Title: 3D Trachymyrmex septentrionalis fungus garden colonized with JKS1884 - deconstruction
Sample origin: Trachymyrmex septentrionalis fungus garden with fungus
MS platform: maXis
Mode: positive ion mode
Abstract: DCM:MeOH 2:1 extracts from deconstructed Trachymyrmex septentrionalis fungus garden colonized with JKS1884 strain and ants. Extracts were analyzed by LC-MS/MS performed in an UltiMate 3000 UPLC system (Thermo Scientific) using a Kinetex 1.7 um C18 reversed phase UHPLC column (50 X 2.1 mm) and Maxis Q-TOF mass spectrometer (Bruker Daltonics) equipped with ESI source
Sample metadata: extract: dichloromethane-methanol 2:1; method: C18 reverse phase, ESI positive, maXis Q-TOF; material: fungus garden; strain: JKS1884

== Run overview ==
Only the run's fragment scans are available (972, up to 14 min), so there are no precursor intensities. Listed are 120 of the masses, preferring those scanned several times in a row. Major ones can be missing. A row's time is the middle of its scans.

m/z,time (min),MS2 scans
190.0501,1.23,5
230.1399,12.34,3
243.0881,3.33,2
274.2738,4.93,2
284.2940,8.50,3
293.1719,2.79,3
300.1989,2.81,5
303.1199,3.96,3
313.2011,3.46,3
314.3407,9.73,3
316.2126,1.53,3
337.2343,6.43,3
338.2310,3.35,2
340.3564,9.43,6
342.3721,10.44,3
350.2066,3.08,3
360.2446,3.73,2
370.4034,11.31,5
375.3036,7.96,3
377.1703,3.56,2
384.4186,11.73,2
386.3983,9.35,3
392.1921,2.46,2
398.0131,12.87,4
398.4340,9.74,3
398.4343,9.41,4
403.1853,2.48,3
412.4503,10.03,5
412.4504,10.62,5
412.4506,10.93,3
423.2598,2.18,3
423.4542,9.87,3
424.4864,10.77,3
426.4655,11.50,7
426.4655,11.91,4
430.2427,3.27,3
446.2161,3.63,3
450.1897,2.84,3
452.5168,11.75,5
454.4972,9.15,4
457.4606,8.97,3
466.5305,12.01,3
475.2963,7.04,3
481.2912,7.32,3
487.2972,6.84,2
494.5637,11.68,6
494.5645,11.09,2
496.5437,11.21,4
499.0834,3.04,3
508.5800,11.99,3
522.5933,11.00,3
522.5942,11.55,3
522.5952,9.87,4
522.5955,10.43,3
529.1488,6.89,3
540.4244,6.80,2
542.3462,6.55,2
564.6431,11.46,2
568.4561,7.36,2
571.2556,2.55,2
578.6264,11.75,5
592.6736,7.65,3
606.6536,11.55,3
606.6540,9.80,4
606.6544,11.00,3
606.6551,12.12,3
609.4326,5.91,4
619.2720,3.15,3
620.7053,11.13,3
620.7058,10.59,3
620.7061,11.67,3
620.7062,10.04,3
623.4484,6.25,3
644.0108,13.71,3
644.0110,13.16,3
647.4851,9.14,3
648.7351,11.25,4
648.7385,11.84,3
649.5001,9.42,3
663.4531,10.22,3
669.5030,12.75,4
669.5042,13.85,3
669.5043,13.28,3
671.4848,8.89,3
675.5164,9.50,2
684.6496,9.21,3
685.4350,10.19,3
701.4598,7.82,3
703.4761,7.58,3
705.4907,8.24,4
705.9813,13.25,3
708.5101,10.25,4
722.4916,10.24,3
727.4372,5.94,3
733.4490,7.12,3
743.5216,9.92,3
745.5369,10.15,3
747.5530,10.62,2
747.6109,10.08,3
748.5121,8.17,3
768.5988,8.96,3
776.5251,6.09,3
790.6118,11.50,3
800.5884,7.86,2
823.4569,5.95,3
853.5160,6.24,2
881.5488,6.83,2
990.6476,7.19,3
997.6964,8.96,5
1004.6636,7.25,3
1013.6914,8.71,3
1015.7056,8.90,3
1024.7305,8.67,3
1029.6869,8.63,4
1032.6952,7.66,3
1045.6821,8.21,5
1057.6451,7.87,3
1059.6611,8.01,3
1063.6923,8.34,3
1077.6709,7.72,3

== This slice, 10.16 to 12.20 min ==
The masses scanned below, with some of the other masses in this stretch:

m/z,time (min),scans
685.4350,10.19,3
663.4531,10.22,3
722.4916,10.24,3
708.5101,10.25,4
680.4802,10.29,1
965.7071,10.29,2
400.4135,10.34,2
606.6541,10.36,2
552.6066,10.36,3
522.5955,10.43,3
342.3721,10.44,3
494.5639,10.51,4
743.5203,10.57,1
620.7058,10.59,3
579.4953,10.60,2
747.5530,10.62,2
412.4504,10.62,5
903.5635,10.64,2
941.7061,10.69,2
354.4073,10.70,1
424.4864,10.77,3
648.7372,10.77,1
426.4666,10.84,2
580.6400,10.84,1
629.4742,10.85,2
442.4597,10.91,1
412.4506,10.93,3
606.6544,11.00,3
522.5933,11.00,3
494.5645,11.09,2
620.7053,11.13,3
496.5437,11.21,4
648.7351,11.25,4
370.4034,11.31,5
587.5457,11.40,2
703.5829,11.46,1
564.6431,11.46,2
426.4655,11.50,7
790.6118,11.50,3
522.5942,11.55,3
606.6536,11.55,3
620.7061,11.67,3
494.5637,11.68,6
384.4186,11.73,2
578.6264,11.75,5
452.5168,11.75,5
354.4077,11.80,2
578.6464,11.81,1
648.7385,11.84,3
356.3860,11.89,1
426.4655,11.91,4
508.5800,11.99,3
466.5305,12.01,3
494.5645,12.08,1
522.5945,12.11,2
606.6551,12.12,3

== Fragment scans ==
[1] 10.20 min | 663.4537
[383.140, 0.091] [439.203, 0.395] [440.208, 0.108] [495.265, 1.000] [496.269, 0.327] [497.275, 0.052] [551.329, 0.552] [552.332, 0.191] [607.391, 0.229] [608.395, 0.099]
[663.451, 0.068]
Level 2: Tris(2,4-di-tert-butylphenyl)phosphate | C42H63O4P | [M+H]+ | CC(C)(C)c1ccc(OP(=O)(Oc2ccc(C(C)(C)C)cc2C(C)(C)C)Oc2ccc(C(C)(C)C)cc2C(C)(C)C)c(C(C)(C)C)c1.
Annotated peaks:
383.140 C22H24O4P+
439.203 C26H32O4P+
495.265 C30H40O4P+
551.329 C34H48O4P+
607.391 C38H56O4P+ loss of C4H8
663.451 precursor

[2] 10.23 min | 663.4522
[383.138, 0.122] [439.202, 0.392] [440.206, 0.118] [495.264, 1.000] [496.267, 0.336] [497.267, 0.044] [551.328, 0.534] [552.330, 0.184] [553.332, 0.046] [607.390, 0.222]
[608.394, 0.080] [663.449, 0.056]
Tris(2,4-di-tert-butylphenyl)phosphate, C42H63O4P, [M+H]+, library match (level 2). SMILES CC(C)(C)c1ccc(OP(=O)(Oc2ccc(C(C)(C)C)cc2C(C)(C)C)Oc2ccc(C(C)(C)C)cc2C(C)(C)C)c(C(C)(C)C)c1.
Annotated peaks:
439.202 C26H32O4P+
495.264 C30H40O4P+
551.328 C34H48O4P+
607.390 C38H56O4P+ loss of C4H8
663.449 precursor

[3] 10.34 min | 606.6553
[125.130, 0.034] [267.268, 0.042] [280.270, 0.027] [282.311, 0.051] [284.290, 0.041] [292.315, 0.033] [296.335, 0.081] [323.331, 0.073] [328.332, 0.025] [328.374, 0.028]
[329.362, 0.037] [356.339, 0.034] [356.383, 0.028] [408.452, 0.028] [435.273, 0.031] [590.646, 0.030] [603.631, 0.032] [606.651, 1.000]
Likely siloxane background ion. A better scan would help confirm this.

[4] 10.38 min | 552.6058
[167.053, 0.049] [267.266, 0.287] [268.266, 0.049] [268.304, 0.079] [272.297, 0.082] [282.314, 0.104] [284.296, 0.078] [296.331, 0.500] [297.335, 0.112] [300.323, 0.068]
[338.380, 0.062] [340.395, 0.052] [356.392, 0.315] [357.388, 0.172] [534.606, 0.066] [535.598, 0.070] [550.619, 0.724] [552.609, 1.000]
Ion formula probably C37H78NO+.

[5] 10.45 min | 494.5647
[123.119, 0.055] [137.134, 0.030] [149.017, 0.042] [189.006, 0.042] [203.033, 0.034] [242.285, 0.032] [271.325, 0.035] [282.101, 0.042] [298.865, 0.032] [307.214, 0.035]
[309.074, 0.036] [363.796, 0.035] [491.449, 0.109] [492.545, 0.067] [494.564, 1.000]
Ion formula probably C34H72N+. A better scan would help confirm this.

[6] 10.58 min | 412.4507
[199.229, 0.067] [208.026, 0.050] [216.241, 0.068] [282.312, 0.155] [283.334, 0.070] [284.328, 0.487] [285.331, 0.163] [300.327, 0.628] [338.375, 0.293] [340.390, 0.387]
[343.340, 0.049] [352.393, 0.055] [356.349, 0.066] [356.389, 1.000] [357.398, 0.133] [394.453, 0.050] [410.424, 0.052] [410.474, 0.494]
The ion is C27H58NO+. A better scan would help confirm this.

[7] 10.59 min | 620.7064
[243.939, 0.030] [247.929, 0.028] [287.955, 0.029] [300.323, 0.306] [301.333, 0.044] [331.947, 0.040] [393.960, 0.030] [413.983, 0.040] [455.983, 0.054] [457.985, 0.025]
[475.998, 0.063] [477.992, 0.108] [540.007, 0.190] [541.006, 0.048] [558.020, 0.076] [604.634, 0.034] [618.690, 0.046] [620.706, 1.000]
Likely inorganic or metal-containing ion. A better scan would help confirm this.

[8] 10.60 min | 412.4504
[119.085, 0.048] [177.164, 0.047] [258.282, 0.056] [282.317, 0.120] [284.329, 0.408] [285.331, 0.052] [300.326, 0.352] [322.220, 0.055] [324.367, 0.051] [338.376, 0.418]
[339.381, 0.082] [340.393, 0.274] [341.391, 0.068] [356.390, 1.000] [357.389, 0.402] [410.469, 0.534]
The ion is C27H58NO+. A better scan would help confirm this.

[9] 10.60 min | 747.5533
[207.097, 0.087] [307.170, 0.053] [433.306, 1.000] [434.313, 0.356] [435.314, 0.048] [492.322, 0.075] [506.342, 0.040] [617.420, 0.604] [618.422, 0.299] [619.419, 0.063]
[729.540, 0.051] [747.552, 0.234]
Candidate ion formulas, none certain: C43H75N2O8+, score 0.19. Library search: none.

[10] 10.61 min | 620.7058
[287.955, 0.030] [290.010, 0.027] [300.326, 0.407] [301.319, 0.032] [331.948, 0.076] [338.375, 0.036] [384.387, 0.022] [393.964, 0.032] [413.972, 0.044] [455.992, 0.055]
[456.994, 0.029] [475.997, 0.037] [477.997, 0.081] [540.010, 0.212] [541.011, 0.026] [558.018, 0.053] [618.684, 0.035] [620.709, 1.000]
Likely inorganic or metal-containing ion. A better scan would help confirm this.

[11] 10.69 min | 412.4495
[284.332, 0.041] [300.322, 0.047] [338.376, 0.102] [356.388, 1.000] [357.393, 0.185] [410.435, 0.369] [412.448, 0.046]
Ion formula probably C27H58NO+.
Annotated peaks:
284.332 C19H42N+
356.388 C23H50NO+ loss of C4H8
412.448 precursor

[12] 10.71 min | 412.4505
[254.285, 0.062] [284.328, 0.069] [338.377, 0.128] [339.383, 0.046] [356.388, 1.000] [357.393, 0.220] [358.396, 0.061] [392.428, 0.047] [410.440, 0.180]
The ion is C27H58NO+. A better scan would help confirm this.
Annotated peaks:
254.285 C17H36N+
338.377 C23H48N+ loss of C4H10O
356.388 C23H50NO+ loss of C4H8

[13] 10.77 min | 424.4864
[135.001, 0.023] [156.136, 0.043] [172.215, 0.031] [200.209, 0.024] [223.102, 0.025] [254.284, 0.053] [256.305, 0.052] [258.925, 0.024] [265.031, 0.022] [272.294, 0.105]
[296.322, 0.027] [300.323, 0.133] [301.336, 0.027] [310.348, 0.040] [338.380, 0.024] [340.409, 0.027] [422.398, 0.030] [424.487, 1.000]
Ion formula probably C29H62N+. A better scan would help confirm this.

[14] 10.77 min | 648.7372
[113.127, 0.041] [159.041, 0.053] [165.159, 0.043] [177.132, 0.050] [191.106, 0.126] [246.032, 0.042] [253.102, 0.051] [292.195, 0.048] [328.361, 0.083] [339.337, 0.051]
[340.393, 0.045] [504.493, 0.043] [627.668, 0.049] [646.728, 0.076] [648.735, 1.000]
Ion formula probably C45H94N+. A better scan would help confirm this.

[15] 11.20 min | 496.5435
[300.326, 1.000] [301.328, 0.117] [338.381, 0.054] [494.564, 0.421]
The ion is C33H70NO+.
Annotated peaks:
300.326 C19H42NO+

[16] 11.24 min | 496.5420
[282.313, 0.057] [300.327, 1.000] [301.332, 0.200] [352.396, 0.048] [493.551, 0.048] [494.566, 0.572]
The ion is C33H70NO+.
Annotated peaks:
300.327 C19H42NO+
352.396 C24H50N+

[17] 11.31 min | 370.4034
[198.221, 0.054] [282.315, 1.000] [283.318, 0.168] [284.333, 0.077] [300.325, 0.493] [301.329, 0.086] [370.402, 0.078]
The ion is C24H52NO+.
Annotated peaks:
198.221 C13H28N+
282.315 C19H40N+ loss of C5H12O
284.333 C19H42N+ loss of C5H10O
300.325 C19H42NO+ loss of C5H10
370.402 precursor

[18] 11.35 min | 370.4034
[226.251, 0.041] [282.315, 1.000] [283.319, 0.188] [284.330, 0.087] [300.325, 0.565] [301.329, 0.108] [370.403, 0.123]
The ion is C24H52NO+.
Annotated peaks:
282.315 C19H40N+ loss of C5H12O
284.330 C19H42N+ loss of C5H10O
300.325 C19H42NO+ loss of C5H10
370.403 precursor

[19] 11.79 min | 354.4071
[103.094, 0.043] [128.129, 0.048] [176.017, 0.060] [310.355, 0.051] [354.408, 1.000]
Ion formula probably C24H52N+. A better scan would help confirm this.

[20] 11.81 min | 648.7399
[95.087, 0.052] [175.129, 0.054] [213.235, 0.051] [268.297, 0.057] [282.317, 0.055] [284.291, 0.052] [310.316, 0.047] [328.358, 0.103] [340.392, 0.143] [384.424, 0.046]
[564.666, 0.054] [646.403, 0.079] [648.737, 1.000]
Ion formula probably C45H94N+. A better scan would help confirm this.

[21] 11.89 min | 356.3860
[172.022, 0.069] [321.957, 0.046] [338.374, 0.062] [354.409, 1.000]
Ion formula probably C23H50NO+. A better scan would help confirm this. Some main peaks are unassigned, so the spectrum may be mixed.

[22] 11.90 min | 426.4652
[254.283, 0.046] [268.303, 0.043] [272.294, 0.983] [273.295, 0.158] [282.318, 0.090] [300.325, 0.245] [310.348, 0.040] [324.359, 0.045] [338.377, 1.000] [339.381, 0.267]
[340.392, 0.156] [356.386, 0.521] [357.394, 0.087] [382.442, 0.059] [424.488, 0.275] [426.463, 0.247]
Ion formula probably C28H60NO+. A better scan would help confirm this.

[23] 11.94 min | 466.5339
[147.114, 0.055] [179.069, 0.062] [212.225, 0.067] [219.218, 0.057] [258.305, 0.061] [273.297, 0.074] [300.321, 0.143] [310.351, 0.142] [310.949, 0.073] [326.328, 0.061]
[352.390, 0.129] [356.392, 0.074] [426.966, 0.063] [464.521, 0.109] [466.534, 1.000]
Ion formula probably C32H68N+.

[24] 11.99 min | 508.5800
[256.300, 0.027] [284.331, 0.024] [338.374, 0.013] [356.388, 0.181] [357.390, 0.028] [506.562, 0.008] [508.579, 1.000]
Ion formula probably C35H74N+. A better scan would help confirm this.

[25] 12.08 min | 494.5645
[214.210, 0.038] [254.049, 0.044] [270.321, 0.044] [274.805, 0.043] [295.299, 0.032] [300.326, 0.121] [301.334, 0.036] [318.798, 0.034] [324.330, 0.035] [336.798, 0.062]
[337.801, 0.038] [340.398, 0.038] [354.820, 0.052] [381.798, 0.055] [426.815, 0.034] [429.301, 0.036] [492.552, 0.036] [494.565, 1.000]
Ion formula probably C34H72N+. A better scan would help confirm this.

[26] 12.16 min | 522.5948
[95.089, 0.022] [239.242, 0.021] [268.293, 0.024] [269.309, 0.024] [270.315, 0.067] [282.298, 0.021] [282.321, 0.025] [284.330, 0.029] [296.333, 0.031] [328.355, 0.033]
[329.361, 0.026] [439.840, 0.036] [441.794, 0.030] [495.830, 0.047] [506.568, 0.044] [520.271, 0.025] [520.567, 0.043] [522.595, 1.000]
Ion formula probably C36H76N+.

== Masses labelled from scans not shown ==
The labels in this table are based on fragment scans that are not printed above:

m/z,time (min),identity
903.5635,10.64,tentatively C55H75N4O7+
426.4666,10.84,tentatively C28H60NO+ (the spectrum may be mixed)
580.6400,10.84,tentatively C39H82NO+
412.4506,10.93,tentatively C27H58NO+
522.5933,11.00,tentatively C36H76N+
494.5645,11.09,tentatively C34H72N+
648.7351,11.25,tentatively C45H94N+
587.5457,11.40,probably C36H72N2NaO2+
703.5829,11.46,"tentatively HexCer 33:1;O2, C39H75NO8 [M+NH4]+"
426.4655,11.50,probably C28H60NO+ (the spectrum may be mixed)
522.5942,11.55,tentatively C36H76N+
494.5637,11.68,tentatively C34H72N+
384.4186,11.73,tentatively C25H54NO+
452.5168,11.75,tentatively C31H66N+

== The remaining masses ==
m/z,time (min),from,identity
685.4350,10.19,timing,"probably [M+Na]+ of the molecule that gives 663.4531 (putatively Tris(2,4-di-tert-butylphenyl)phosphate), usually a lab contaminant"
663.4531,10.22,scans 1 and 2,"putatively Tris(2,4-di-tert-butylphenyl)phosphate, C42H63O4P [M+H]+, usually a lab contaminant"
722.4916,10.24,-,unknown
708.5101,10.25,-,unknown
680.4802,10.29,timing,"probably [M+NH4]+ of the molecule that gives 663.4531 (putatively Tris(2,4-di-tert-butylphenyl)phosphate), usually a lab contaminant"
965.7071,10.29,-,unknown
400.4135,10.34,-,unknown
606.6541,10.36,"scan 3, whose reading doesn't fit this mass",unknown
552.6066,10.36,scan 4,tentatively C37H78NO+
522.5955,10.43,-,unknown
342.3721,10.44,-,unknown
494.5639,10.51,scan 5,tentatively C34H72N+
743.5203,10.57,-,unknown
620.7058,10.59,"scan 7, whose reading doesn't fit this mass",unknown
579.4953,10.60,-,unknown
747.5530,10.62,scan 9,unknown
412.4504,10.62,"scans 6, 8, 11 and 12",probably C27H58NO+
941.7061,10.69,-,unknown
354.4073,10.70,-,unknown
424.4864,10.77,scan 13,tentatively C29H62N+
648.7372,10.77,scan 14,tentatively C45H94N+
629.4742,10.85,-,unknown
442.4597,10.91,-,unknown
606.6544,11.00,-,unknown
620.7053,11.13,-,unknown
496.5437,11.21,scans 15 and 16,C33H70NO+
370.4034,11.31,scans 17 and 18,C24H52NO+
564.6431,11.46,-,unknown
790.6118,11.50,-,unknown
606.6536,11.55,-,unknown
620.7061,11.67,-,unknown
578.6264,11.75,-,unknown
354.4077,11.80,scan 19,tentatively C24H52N+
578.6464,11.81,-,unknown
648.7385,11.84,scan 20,tentatively C45H94N+
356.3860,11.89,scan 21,tentatively C23H50NO+ (the spectrum may be mixed)
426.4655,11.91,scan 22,tentatively C28H60NO+
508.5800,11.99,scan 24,tentatively C35H74N+
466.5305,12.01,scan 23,tentatively C32H68N+
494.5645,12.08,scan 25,tentatively C34H72N+
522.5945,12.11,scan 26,tentatively C36H76N+
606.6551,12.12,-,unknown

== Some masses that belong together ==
- At 10.22 min, 3 masses probably come from one molecule, putatively Tris(2,4-di-tert-butylphenyl)phosphate (C42H63O4P), usually a lab contaminant: 663.4531 [M+H]+, 685.4350 [M+Na]+ and 680.4802 [M+NH4]+.